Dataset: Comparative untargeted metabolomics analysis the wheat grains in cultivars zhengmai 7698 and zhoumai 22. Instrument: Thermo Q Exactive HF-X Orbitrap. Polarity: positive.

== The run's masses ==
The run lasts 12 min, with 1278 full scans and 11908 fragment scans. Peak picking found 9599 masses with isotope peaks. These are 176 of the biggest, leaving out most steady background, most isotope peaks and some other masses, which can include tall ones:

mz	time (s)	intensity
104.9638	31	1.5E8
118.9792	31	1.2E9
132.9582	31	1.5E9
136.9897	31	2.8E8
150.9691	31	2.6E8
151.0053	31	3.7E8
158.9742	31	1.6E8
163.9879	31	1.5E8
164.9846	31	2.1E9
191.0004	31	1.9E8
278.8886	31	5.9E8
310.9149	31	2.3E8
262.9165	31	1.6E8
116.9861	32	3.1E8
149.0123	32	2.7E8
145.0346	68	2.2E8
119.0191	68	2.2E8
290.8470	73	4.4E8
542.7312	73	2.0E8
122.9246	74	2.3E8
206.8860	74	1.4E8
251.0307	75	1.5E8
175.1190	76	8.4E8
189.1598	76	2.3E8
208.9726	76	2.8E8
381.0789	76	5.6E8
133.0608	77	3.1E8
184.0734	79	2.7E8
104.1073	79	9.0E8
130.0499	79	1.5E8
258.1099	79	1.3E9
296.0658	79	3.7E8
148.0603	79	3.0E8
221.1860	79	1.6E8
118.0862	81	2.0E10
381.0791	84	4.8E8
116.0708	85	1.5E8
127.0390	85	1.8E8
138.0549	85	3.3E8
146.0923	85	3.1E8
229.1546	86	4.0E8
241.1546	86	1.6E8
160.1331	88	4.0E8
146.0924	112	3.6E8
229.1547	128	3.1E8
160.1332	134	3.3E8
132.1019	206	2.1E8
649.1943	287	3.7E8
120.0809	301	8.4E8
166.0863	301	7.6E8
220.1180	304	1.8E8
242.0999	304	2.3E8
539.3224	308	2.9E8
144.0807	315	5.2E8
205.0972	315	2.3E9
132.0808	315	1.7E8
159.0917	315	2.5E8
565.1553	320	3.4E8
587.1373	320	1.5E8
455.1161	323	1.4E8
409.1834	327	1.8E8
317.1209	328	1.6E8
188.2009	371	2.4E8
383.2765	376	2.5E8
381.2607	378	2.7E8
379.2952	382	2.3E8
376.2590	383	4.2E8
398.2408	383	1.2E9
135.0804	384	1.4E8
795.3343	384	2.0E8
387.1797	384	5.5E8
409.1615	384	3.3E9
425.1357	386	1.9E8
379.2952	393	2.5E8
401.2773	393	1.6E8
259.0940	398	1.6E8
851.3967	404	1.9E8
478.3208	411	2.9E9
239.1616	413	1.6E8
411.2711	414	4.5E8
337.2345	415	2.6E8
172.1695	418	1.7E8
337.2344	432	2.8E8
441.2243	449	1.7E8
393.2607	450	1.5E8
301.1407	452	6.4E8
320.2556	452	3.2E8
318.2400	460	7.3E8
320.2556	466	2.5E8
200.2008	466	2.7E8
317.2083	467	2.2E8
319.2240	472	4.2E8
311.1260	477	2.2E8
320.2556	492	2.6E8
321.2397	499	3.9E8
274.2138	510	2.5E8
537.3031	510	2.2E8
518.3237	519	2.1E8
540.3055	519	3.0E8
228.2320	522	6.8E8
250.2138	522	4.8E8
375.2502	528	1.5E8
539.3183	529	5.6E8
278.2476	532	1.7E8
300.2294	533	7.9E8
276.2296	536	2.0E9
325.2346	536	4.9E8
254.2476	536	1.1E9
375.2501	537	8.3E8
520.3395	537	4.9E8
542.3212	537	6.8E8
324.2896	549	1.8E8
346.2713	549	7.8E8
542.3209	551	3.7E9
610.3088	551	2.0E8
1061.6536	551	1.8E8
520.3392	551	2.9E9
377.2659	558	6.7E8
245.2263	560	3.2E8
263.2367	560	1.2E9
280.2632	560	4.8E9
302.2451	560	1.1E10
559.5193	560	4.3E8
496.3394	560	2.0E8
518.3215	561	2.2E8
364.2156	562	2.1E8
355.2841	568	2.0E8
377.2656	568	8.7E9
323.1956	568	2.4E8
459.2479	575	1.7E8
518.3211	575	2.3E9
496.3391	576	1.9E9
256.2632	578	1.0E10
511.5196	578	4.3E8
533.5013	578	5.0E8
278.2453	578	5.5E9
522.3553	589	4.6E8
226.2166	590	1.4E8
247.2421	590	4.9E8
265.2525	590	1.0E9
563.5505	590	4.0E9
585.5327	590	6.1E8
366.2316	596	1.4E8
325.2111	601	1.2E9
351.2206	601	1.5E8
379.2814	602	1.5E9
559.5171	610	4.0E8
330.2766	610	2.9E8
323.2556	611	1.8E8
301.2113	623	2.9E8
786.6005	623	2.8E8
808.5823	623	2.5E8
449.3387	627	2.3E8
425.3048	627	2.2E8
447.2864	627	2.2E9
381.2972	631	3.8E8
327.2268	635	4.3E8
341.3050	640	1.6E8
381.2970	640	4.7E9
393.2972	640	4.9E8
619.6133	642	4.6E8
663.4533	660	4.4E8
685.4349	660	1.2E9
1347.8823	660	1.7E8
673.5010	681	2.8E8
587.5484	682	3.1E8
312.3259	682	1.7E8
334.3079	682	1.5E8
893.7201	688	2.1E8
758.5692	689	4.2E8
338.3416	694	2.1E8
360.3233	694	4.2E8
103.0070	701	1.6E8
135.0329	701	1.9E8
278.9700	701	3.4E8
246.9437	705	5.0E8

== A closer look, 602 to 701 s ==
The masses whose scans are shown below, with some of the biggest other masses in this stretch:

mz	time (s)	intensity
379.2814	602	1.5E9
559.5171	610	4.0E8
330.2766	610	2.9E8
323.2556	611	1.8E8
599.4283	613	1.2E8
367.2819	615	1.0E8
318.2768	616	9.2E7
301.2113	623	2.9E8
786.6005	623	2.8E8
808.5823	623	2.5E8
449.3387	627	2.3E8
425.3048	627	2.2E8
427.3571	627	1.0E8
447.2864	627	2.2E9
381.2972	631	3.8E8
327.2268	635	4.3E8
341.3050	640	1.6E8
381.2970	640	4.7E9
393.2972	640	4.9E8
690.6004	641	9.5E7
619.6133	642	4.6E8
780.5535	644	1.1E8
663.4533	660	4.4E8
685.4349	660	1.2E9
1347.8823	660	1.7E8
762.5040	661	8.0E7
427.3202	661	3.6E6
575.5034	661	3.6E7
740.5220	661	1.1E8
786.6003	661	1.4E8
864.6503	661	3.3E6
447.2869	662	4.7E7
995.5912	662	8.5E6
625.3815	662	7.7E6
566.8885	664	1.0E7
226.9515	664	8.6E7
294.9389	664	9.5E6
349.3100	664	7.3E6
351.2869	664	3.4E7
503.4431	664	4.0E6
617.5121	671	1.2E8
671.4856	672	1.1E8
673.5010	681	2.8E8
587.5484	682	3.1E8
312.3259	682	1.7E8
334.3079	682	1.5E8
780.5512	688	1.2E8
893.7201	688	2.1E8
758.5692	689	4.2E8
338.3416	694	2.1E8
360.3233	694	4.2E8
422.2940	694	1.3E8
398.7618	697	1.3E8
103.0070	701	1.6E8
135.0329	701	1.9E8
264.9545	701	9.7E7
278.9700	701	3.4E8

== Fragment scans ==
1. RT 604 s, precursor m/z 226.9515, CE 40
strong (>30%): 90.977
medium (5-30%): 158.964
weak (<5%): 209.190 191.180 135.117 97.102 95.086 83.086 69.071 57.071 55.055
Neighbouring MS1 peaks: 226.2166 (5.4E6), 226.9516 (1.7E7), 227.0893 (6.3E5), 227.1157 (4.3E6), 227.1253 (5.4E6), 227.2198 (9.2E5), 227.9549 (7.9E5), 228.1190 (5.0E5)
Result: Reads as salt cluster ion. Estimated probability 0.97. The spectrum may be mixed.

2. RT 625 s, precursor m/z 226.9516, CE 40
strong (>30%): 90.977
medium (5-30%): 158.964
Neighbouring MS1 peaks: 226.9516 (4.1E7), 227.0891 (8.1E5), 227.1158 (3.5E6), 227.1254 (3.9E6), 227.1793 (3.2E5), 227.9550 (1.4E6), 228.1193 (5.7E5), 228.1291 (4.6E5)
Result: Reads as salt cluster ion. Estimated probability 0.97.

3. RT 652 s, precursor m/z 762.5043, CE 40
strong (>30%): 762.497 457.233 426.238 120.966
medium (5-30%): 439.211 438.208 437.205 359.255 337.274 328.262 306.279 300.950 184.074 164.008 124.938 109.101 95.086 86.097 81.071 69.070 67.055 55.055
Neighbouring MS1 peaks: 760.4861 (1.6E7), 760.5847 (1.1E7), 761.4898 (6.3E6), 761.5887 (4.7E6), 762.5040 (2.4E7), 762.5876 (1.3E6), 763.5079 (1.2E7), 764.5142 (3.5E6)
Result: Ion formula probably C41H74NNaO8P+. Estimated probability 0.71.
Peak formulas, by exact mass:
- m/z 55.055 C4H7+
- m/z 67.055 C5H7+
- m/z 69.070 C5H9+
- m/z 81.071 C6H9+
- m/z 86.097 C5H12N+
- m/z 95.086 C7H11+
- m/z 109.101 C8H13+
- m/z 164.008 C2H8NNaO4P+
- m/z 306.279 C20H36NO+
- m/z 328.262 C20H35NNaO+
- m/z 337.274 C21H37O3+
- m/z 426.238 C20H38NNaO5P+
- m/z 457.233 C21H39NaO7P+

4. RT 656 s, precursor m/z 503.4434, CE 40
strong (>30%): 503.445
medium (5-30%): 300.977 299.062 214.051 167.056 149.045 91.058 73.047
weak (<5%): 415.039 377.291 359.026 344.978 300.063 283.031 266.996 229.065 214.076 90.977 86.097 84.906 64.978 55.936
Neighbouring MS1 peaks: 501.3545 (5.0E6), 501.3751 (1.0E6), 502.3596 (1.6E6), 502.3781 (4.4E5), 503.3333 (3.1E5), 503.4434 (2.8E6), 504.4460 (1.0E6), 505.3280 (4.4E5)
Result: Reads as siloxane background ion. This scan alone may not settle the call. Estimated probability 0.93.

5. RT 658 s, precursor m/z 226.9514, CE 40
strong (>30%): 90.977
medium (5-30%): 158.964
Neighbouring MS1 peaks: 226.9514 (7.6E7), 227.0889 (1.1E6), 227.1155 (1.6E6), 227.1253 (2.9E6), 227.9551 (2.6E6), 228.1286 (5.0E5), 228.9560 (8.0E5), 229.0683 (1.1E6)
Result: Reads as salt cluster ion. Estimated probability 0.97.

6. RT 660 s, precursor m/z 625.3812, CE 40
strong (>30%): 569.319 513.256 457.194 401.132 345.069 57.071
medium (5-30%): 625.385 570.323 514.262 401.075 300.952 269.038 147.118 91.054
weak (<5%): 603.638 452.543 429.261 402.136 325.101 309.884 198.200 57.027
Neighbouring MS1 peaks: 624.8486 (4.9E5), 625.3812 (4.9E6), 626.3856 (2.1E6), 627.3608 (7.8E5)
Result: Neutral losses: C4H8 to 569.319. Low-mass fragments fit 147.118 C11H15+, 91.054 C7H7+. No formula scored well. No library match.

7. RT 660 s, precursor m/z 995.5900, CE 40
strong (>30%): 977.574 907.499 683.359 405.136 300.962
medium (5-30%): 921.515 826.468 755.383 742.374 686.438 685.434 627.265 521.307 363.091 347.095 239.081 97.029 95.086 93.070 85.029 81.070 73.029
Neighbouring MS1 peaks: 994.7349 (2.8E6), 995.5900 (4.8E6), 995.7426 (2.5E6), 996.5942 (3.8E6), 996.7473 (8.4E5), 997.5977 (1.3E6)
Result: Low-mass fragments fit 97.029 C5H5O2+, 95.086 C7H11+, 93.070 C7H9+, 85.029 C4H5O2+, 81.070 C6H9+, 73.029 C3H5O2+. No formula scored well. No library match.

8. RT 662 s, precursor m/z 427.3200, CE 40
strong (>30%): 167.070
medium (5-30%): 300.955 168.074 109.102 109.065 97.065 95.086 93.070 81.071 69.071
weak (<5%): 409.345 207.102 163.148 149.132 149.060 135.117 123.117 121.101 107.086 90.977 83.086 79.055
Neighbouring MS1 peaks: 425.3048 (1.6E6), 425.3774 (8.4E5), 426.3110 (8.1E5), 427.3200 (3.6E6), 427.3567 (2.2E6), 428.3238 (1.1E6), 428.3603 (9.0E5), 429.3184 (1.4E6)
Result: [M+H]+ of C28H42O3; a weak lead is CC(C)=CCCC(C)=CCCC(C)=CCCC1(C)CCc2c(C)c(C)c(O)c(O)c2O1 or something close to it. Estimated probability 0.51. Class: Prenol lipids.
Peak formulas, by exact mass:
- m/z 69.071 C5H9+
- m/z 81.071 C6H9+
- m/z 93.070 C7H9+
- m/z 95.086 C7H11+
- m/z 97.065 C6H9O+
- m/z 107.086 C8H11+
- m/z 109.065 C7H9O+
- m/z 109.102 C8H13+
- m/z 135.117 C10H15+
- m/z 149.132 C11H17+
- m/z 167.070 C9H11O3+

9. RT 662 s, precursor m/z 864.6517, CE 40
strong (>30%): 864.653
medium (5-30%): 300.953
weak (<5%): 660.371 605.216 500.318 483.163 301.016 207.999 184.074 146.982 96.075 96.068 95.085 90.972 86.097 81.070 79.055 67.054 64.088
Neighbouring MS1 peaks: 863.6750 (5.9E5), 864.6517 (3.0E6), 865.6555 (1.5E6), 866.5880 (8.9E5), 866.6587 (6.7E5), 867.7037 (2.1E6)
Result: Low-mass fragments fit 86.097 C5H12N+, 81.070 C6H9+, 79.055 C6H7+, 67.054 C5H7+. No formula scored well. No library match.

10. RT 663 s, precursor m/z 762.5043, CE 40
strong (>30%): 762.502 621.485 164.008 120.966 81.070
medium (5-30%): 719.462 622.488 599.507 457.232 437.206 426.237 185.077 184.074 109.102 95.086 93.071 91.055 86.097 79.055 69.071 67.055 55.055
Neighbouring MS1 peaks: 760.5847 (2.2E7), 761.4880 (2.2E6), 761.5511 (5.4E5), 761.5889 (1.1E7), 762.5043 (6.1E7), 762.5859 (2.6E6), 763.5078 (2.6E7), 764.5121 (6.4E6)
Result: The ion is C41H74NNaO8P+. Estimated probability 0.90. Class: Glycerophospholipids. This scan alone may not settle the call.
Peak formulas, by exact mass:
- m/z 55.055 C4H7+
- m/z 67.055 C5H7+
- m/z 69.071 C5H9+
- m/z 79.055 C6H7+
- m/z 81.070 C6H9+
- m/z 86.097 C5H12N+
- m/z 91.055 C7H7+
- m/z 93.071 C7H9+
- m/z 95.086 C7H11+
- m/z 109.102 C8H13+
- m/z 164.008 C2H8NNaO4P+
- m/z 437.206 C21H35NaO6P+
- m/z 457.232 C21H39NaO7P+
- m/z 599.507 C39H67O4+ loss of C2H7NNaO4P
- m/z 621.485 C39H66NaO4+ loss of C2H8NO4P
- m/z 719.462 C39H69NaO8P+ loss of C2H5N
- m/z 762.502 precursor

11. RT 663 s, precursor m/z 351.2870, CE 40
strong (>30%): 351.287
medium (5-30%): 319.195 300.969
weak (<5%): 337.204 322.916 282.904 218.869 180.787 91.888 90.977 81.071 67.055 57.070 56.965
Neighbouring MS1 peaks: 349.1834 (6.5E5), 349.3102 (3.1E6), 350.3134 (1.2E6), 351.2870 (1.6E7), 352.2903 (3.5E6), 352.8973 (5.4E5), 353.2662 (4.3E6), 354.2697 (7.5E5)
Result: Low-mass fragments fit 81.071 C6H9+, 67.055 C5H7+, 57.070 C4H9+. No formula scored well. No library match.

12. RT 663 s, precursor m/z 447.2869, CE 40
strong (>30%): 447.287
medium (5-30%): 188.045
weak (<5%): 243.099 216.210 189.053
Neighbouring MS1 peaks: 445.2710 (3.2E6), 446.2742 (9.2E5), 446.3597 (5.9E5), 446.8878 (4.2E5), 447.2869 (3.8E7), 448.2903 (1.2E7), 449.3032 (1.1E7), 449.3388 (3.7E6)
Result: Likely formula C28H40O3 ([M+Na]+, ion C28H40NaO3+). Estimated probability 0.82. Class: Prenol lipids.
Peak formulas, by exact mass:
- m/z 188.045 C9H9NaO3+•
- m/z 189.053 C9H10NaO3+
- m/z 243.099 C13H16NaO3+
- m/z 447.287 precursor
Possible structures for C28H40O3 [M+Na]+ (probability):
- 26% COC1=CC(=O)C(C)=C(CC=C(C)CCC=C(C)CCC=C(C)CCC=C(C)C)C1=O
- 74% something else

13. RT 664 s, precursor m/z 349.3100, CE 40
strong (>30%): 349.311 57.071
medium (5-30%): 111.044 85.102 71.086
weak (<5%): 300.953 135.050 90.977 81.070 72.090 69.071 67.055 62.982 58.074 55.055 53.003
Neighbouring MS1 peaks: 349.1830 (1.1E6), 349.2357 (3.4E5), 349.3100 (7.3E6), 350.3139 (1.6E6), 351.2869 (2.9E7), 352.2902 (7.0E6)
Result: Likely formula C23H40O2 ([M+H]+, ion C23H41O2+). Estimated probability 0.97.
Peak formulas, by exact mass:
- m/z 57.071 C4H9+
- m/z 71.086 C5H11+
- m/z 85.102 C6H13+
- m/z 111.044 C6H7O2+
- m/z 349.311 precursor
Possible structures for C23H40O2 [M+H]+ (probability):
- 24% 5-Heptadecylresorcinol, CCCCCCCCCCCCCCCCCc1cc(O)cc(O)c1
- 3% 4-heptadecoxyphenol, CCCCCCCCCCCCCCCCCOc1ccc(O)cc1
- 73% something else

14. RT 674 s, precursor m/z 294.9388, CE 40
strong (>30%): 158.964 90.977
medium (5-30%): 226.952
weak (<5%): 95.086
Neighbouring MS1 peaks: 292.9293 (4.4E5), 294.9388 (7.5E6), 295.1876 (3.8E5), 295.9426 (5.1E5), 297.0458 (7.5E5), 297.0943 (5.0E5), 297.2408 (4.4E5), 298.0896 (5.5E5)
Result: Reads as salt cluster ion. Estimated probability 0.80.

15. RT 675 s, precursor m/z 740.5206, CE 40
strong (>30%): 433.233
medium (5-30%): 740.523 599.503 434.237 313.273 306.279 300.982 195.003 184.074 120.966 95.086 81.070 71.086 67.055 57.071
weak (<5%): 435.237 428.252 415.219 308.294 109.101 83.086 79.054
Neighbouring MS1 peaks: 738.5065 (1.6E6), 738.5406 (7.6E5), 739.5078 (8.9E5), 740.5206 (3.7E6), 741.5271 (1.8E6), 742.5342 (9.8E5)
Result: The ion is C41H75NO8P+. This scan alone may not settle the call.

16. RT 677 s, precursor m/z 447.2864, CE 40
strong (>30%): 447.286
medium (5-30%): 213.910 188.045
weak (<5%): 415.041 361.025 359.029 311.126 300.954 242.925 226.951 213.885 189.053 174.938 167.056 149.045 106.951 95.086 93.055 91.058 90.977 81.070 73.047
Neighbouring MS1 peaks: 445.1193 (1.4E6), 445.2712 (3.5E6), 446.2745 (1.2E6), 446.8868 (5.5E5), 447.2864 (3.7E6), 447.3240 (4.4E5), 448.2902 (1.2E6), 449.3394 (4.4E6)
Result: Ion formula probably C28H40NaO3+.

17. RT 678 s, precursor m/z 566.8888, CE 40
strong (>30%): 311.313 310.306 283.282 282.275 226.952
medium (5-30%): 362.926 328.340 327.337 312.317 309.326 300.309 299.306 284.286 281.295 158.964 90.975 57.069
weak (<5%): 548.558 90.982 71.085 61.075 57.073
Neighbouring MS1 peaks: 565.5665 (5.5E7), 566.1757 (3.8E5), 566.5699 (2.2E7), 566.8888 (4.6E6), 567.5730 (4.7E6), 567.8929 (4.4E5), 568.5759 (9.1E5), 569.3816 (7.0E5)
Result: Reads as salt cluster ion. This scan alone may not settle the call. Estimated probability 0.80. The spectrum may be mixed.

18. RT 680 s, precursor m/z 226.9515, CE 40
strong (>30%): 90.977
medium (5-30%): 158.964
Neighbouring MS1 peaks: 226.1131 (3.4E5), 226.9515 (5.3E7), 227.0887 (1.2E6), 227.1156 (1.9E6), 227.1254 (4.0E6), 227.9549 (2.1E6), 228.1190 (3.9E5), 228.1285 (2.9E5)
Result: Reads as salt cluster ion. Estimated probability 0.97.

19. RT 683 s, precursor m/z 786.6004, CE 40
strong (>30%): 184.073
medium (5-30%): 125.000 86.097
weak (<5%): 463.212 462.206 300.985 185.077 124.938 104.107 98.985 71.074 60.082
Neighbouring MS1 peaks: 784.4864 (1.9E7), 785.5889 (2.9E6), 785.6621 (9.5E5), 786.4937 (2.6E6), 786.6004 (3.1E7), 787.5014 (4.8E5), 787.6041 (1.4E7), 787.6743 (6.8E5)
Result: Lipid: PC 36:2 (C44H84NO8P, [M+H]+). Only the total of carbons and double bonds is known.
Peak formulas, by exact mass:
- m/z 86.097 C5H12N+
- m/z 125.000 C2H6O4P+
- m/z 184.073 C5H15NO4P+

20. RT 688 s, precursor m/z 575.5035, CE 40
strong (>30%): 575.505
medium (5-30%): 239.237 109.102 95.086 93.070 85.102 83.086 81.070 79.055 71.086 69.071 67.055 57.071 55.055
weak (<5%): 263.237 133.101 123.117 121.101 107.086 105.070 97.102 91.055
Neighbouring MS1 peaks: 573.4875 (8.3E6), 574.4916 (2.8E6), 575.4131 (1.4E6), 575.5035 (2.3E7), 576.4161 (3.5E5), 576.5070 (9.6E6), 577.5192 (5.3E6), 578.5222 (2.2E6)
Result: The ion is C37H67O4+. Estimated probability 1.00. Class: Glycerolipids.
Peak formulas, by exact mass:
- m/z 55.055 C4H7+
- m/z 57.071 C4H9+
- m/z 67.055 C5H7+
- m/z 69.071 C5H9+
- m/z 71.086 C5H11+
- m/z 79.055 C6H7+
- m/z 81.070 C6H9+
- m/z 83.086 C6H11+
- m/z 85.102 C6H13+
- m/z 91.055 C7H7+
- m/z 93.070 C7H9+
- m/z 95.086 C7H11+
- m/z 97.102 C7H13+
- m/z 105.070 C8H9+
- m/z 107.086 C8H11+
- m/z 109.102 C8H13+
- m/z 121.101 C9H13+
- m/z 123.117 C9H15+
- m/z 133.101 C10H13+
- m/z 239.237 C16H31O+
- m/z 263.237 C18H31O+
- m/z 575.505 precursor

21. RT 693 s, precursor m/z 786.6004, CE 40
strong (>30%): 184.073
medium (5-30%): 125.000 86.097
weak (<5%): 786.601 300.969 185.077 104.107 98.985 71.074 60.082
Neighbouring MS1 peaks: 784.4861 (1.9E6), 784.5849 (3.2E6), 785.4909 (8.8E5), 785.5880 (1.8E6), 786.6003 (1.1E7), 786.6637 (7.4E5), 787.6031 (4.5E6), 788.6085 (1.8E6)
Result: Lipid: PC 36:2 (C44H84NO8P, [M+H]+).
Peak formulas, by exact mass:
- m/z 86.097 C5H12N+
- m/z 125.000 C2H6O4P+
- m/z 184.073 C5H15NO4P+
- m/z 786.601 precursor

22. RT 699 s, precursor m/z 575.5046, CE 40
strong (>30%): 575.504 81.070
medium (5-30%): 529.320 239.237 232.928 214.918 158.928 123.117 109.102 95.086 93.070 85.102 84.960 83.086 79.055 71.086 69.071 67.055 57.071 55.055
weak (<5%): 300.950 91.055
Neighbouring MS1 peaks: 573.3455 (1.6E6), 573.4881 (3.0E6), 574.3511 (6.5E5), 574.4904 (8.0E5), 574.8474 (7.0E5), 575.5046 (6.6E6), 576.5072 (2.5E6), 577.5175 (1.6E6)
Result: Ion formula probably C37H67O4+. This scan alone may not settle the call. Estimated probability 0.81.
Peak formulas, by exact mass:
- m/z 55.055 C4H7+
- m/z 57.071 C4H9+
- m/z 67.055 C5H7+
- m/z 69.071 C5H9+
- m/z 71.086 C5H11+
- m/z 79.055 C6H7+
- m/z 81.070 C6H9+
- m/z 83.086 C6H11+
- m/z 85.102 C6H13+
- m/z 91.055 C7H7+
- m/z 93.070 C7H9+
- m/z 95.086 C7H11+
- m/z 109.102 C8H13+
- m/z 123.117 C9H15+
- m/z 239.237 C16H31O+
- m/z 575.504 precursor

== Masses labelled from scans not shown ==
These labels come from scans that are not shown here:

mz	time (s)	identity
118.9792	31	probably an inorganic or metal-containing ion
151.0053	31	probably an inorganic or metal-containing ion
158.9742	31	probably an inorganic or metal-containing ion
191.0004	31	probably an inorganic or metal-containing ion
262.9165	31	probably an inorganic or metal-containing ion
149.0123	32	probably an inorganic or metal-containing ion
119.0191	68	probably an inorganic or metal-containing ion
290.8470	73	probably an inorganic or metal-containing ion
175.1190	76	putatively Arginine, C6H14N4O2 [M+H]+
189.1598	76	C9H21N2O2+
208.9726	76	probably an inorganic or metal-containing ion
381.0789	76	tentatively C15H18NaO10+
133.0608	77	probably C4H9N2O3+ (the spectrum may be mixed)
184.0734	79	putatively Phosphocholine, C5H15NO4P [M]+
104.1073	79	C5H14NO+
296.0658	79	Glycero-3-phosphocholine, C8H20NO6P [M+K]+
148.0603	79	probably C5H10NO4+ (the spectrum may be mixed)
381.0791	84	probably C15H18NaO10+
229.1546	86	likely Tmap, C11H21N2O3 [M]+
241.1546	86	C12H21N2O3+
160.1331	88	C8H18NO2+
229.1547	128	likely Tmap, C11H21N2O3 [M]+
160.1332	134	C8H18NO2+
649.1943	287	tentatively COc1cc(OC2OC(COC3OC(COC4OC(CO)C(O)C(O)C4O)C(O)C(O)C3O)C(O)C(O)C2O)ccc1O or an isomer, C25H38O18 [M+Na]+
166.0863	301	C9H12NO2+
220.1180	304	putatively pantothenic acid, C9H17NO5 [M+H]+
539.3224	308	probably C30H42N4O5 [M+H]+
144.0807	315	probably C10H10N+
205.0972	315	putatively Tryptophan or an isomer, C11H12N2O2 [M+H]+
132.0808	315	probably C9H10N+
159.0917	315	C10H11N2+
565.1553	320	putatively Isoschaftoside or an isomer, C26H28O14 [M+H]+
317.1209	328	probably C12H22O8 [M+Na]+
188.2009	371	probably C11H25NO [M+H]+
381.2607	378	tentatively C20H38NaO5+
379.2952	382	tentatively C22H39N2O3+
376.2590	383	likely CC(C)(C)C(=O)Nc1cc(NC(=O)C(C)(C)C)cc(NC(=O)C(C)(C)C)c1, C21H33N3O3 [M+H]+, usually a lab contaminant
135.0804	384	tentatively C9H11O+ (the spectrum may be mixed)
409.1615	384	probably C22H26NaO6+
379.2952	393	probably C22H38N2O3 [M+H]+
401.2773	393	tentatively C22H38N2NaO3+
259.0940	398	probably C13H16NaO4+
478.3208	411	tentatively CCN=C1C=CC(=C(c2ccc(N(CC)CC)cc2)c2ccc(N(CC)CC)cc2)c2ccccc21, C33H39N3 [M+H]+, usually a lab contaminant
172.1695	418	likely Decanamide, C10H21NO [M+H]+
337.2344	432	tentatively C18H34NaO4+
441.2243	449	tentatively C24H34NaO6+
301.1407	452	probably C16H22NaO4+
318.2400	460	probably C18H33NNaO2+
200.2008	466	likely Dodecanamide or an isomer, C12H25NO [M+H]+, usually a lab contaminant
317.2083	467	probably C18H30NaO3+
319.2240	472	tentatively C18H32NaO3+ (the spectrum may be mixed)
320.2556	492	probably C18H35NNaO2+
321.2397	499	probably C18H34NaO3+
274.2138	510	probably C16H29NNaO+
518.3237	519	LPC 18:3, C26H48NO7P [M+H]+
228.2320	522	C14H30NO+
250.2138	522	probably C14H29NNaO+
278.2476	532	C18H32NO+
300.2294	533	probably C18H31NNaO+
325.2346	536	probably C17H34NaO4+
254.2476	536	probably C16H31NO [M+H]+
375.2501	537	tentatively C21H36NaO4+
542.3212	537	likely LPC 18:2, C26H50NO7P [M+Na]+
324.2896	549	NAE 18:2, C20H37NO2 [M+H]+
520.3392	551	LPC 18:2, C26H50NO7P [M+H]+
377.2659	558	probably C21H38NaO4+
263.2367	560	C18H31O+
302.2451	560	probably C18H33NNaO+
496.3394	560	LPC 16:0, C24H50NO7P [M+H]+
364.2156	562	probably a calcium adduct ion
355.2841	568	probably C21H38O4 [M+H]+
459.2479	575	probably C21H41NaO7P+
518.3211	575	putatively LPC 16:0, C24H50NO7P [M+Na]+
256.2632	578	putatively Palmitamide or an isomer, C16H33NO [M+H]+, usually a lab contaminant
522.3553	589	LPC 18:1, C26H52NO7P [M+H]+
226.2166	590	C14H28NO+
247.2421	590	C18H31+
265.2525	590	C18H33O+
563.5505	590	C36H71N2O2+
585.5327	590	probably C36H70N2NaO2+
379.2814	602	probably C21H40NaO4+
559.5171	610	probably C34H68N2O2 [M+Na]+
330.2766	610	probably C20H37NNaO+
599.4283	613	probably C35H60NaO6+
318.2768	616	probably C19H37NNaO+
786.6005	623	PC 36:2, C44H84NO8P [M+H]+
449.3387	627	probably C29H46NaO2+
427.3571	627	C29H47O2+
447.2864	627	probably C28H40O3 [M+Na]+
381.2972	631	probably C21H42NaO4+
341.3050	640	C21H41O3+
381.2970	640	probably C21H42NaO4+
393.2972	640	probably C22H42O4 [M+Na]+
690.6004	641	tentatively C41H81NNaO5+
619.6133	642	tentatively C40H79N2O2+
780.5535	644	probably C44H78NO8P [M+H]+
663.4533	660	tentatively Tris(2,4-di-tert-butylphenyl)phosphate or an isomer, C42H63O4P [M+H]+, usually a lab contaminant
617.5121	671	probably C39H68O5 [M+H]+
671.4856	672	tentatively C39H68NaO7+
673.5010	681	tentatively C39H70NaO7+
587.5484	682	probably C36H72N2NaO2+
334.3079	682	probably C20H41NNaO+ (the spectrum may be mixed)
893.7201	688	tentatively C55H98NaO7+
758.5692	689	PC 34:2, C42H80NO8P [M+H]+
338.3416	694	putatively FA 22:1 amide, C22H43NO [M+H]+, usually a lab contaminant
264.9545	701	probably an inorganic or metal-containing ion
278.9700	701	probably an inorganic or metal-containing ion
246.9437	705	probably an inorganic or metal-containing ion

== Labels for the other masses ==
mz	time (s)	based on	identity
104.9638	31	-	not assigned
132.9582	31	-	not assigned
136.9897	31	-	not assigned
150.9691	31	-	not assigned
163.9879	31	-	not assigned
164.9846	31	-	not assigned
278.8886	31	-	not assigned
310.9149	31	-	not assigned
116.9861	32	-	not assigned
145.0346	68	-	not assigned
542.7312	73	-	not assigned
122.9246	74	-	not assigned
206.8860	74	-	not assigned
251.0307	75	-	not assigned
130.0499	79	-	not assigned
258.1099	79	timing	probably [M+H]+ of the molecule that gives 296.0658 (Glycero-3-phosphocholine)
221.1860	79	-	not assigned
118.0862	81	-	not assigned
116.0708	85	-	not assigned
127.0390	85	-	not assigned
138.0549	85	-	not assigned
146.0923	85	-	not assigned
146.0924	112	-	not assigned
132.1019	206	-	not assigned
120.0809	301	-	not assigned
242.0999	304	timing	probably [M+Na]+ of the molecule that gives 220.1180 (putatively pantothenic acid)
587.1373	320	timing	probably [M+Na]+ of the molecule that gives 565.1553 (putatively Isoschaftoside or an isomer)
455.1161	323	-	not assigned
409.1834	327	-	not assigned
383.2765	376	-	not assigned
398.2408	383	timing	probably [M+Na]+ of the molecule that gives 376.2590 (C21H33N3O3), usually a lab contaminant
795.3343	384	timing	probably [2M+Na]+ of the molecule that gives 409.1615 (C22H26O6)
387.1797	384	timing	probably [M+H]+ of the molecule that gives 409.1615 (C22H26O6)
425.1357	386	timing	probably [M+K]+ of the molecule that gives 409.1615 (C22H26O6)
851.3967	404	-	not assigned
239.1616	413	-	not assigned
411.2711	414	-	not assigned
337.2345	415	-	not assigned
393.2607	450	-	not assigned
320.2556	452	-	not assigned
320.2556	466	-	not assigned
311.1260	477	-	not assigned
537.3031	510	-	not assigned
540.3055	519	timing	probably [M+Na]+ of the molecule that gives 518.3237 (LPC 18:3)
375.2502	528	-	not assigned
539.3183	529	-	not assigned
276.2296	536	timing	probably [M+Na]+ of the molecule that gives 254.2476 (C16H31NO)
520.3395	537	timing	probably [M+H]+ of the molecule that gives 542.3212 (likely LPC 18:2)
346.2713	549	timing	probably [M+Na]+ of the molecule that gives 324.2896 (NAE 18:2)
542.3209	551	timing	probably [M+Na]+ of the molecule that gives 520.3392 (LPC 18:2)
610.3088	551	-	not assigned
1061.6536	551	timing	probably [2M+Na]+ of the molecule that gives 520.3392 (LPC 18:2)
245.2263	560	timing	probably [M+H-H2O]+ of the molecule that gives 263.2367 (C18H30O)
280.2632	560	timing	probably [M+H]+ of the molecule that gives 302.2451 (C18H33NO)
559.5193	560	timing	probably [2M+H]+ of the molecule that gives 302.2451 (C18H33NO)
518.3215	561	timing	probably [M+Na]+ of the molecule that gives 496.3394 (LPC 16:0)
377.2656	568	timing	probably [M+Na]+ of the molecule that gives 355.2841 (C21H38O4)
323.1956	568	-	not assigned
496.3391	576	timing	probably [M+H]+ of the molecule that gives 518.3211 (putatively LPC 16:0)
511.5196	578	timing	probably [2M+H]+ of the molecule that gives 256.2632 (putatively Palmitamide or an isomer), usually a lab contaminant
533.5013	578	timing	probably [2M+Na]+ of the molecule that gives 256.2632 (putatively Palmitamide or an isomer), usually a lab contaminant
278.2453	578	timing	probably [M+Na]+ of the molecule that gives 256.2632 (putatively Palmitamide or an isomer), usually a lab contaminant
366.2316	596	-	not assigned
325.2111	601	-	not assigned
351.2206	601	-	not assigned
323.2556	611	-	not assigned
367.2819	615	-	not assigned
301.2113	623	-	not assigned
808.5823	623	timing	probably [M+Na]+ of the molecule that gives 786.6005 (PC 36:2)
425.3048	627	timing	probably [M+H]+ of the molecule that gives 447.2864 (C28H40O3)
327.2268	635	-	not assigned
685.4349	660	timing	probably [M+Na]+ of the molecule that gives 663.4533 (tentatively Tris(2,4-di-tert-butylphenyl)phosphate or an isomer), usually a lab contaminant
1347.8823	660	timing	probably [2M+Na]+ of the molecule that gives 663.4533 (tentatively Tris(2,4-di-tert-butylphenyl)phosphate or an isomer), usually a lab contaminant
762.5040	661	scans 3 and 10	tentatively C41H74NNaO8P+
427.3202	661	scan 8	tentatively CC(C)=CCCC(C)=CCCC(C)=CCCC1(C)CCc2c(C)c(C)c(O)c(O)c2O1 or an isomer, C28H42O3 [M+H]+
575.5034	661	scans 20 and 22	C37H67O4+
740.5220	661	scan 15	probably C41H75NO8P+
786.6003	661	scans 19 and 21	PC 36:2, C44H84NO8P [M+H]+
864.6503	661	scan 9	not assigned
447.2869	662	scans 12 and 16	probably C28H40O3 [M+Na]+
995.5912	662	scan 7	not assigned
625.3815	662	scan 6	not assigned
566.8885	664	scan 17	probably a salt cluster ion
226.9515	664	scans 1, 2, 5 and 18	probably a salt cluster ion
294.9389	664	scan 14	probably a salt cluster ion
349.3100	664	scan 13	probably C23H40O2 [M+H]+
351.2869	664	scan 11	not assigned
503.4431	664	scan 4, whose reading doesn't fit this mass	not assigned
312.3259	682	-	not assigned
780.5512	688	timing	probably [M+Na]+ of the molecule that gives 758.5692 (PC 34:2)
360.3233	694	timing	probably [M+Na]+ of the molecule that gives 338.3416 (putatively FA 22:1 amide), usually a lab contaminant
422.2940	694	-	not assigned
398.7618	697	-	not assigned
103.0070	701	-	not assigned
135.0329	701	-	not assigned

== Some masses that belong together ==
- At 79 s, 2 masses probably come from one molecule, Glycero-3-phosphocholine (C8H20NO6P): 296.0658 [M+K]+ and 258.1099 [M+H]+.
- At 304 s, 2 masses probably come from one molecule, putatively pantothenic acid (C9H17NO5): 220.1180 [M+H]+ and 242.0999 [M+Na]+.
- At 320 s, 2 masses probably come from one molecule, putatively Isoschaftoside or an isomer (C26H28O14): 565.1553 [M+H]+ and 587.1373 [M+Na]+.
- At 383 s, 2 masses probably come from one molecule, likely CC(C)(C)C(=O)Nc1cc(NC(=O)C(C)(C)C)cc(NC(=O)C(C)(C)C)c1 (C21H33N3O3), usually a lab contaminant: 376.2590 [M+H]+ and 398.2408 [M+Na]+.
- At 384 s, 4 masses probably come from one molecule, C22H26O6: 409.1615 [M+Na]+, 387.1797 [M+H]+, 425.1357 [M+K]+ and 795.3343 [2M+Na]+.
- At 519 s, 2 masses probably come from one molecule, LPC 18:3 (C26H48NO7P): 518.3237 [M+H]+ and 540.3055 [M+Na]+.
- At 536 s, 2 masses probably come from one molecule, C16H31NO: 254.2476 [M+H]+ and 276.2296 [M+Na]+.
- At 537 s, 2 masses probably come from one molecule, likely LPC 18:2 (C26H50NO7P): 542.3212 [M+Na]+ and 520.3395 [M+H]+.
- At 549 s, 2 masses probably come from one molecule, NAE 18:2 (C20H37NO2): 324.2896 [M+H]+ and 346.2713 [M+Na]+.
- At 551 s, 3 masses probably come from one molecule, LPC 18:2 (C26H50NO7P): 520.3392 [M+H]+, 542.3209 [M+Na]+ and 1061.6536 [2M+Na]+.
- At 560 s, 3 masses probably come from one molecule, C18H33NO: 302.2451 [M+Na]+, 280.2632 [M+H]+ and 559.5193 [2M+H]+.
- At 560 s, 2 masses probably come from one molecule, C18H30O: 263.2367 [M+H]+ and 245.2263 [M+H-H2O]+.
- At 560 s, 2 masses probably come from one molecule, LPC 16:0 (C24H50NO7P): 496.3394 [M+H]+ and 518.3215 [M+Na]+.
- At 568 s, 2 masses probably come from one molecule, C21H38O4: 355.2841 [M+H]+ and 377.2656 [M+Na]+.
- At 575 s, 2 masses probably come from one molecule, putatively LPC 16:0 (C24H50NO7P): 518.3211 [M+Na]+ and 496.3391 [M+H]+.
- At 578 s, 4 masses probably come from one molecule, putatively Palmitamide or an isomer (C16H33NO), usually a lab contaminant: 256.2632 [M+H]+, 278.2453 [M+Na]+, 511.5196 [2M+H]+ and 533.5013 [2M+Na]+.
- At 623 s, 2 masses probably come from one molecule, PC 36:2 (C44H84NO8P): 786.6005 [M+H]+ and 808.5823 [M+Na]+.
- At 627 s, 2 masses probably come from one molecule, C28H40O3: 447.2864 [M+Na]+ and 425.3048 [M+H]+.
- At 660 s, 3 masses probably come from one molecule, tentatively Tris(2,4-di-tert-butylphenyl)phosphate or an isomer (C42H63O4P), usually a lab contaminant: 663.4533 [M+H]+, 685.4349 [M+Na]+ and 1347.8823 [2M+Na]+.
- At 689 s, 2 masses probably come from one molecule, PC 34:2 (C42H80NO8P): 758.5692 [M+H]+ and 780.5512 [M+Na]+.
- At 694 s, 2 masses probably come from one molecule, putatively FA 22:1 amide (C22H43NO), usually a lab contaminant: 338.3416 [M+H]+ and 360.3233 [M+Na]+.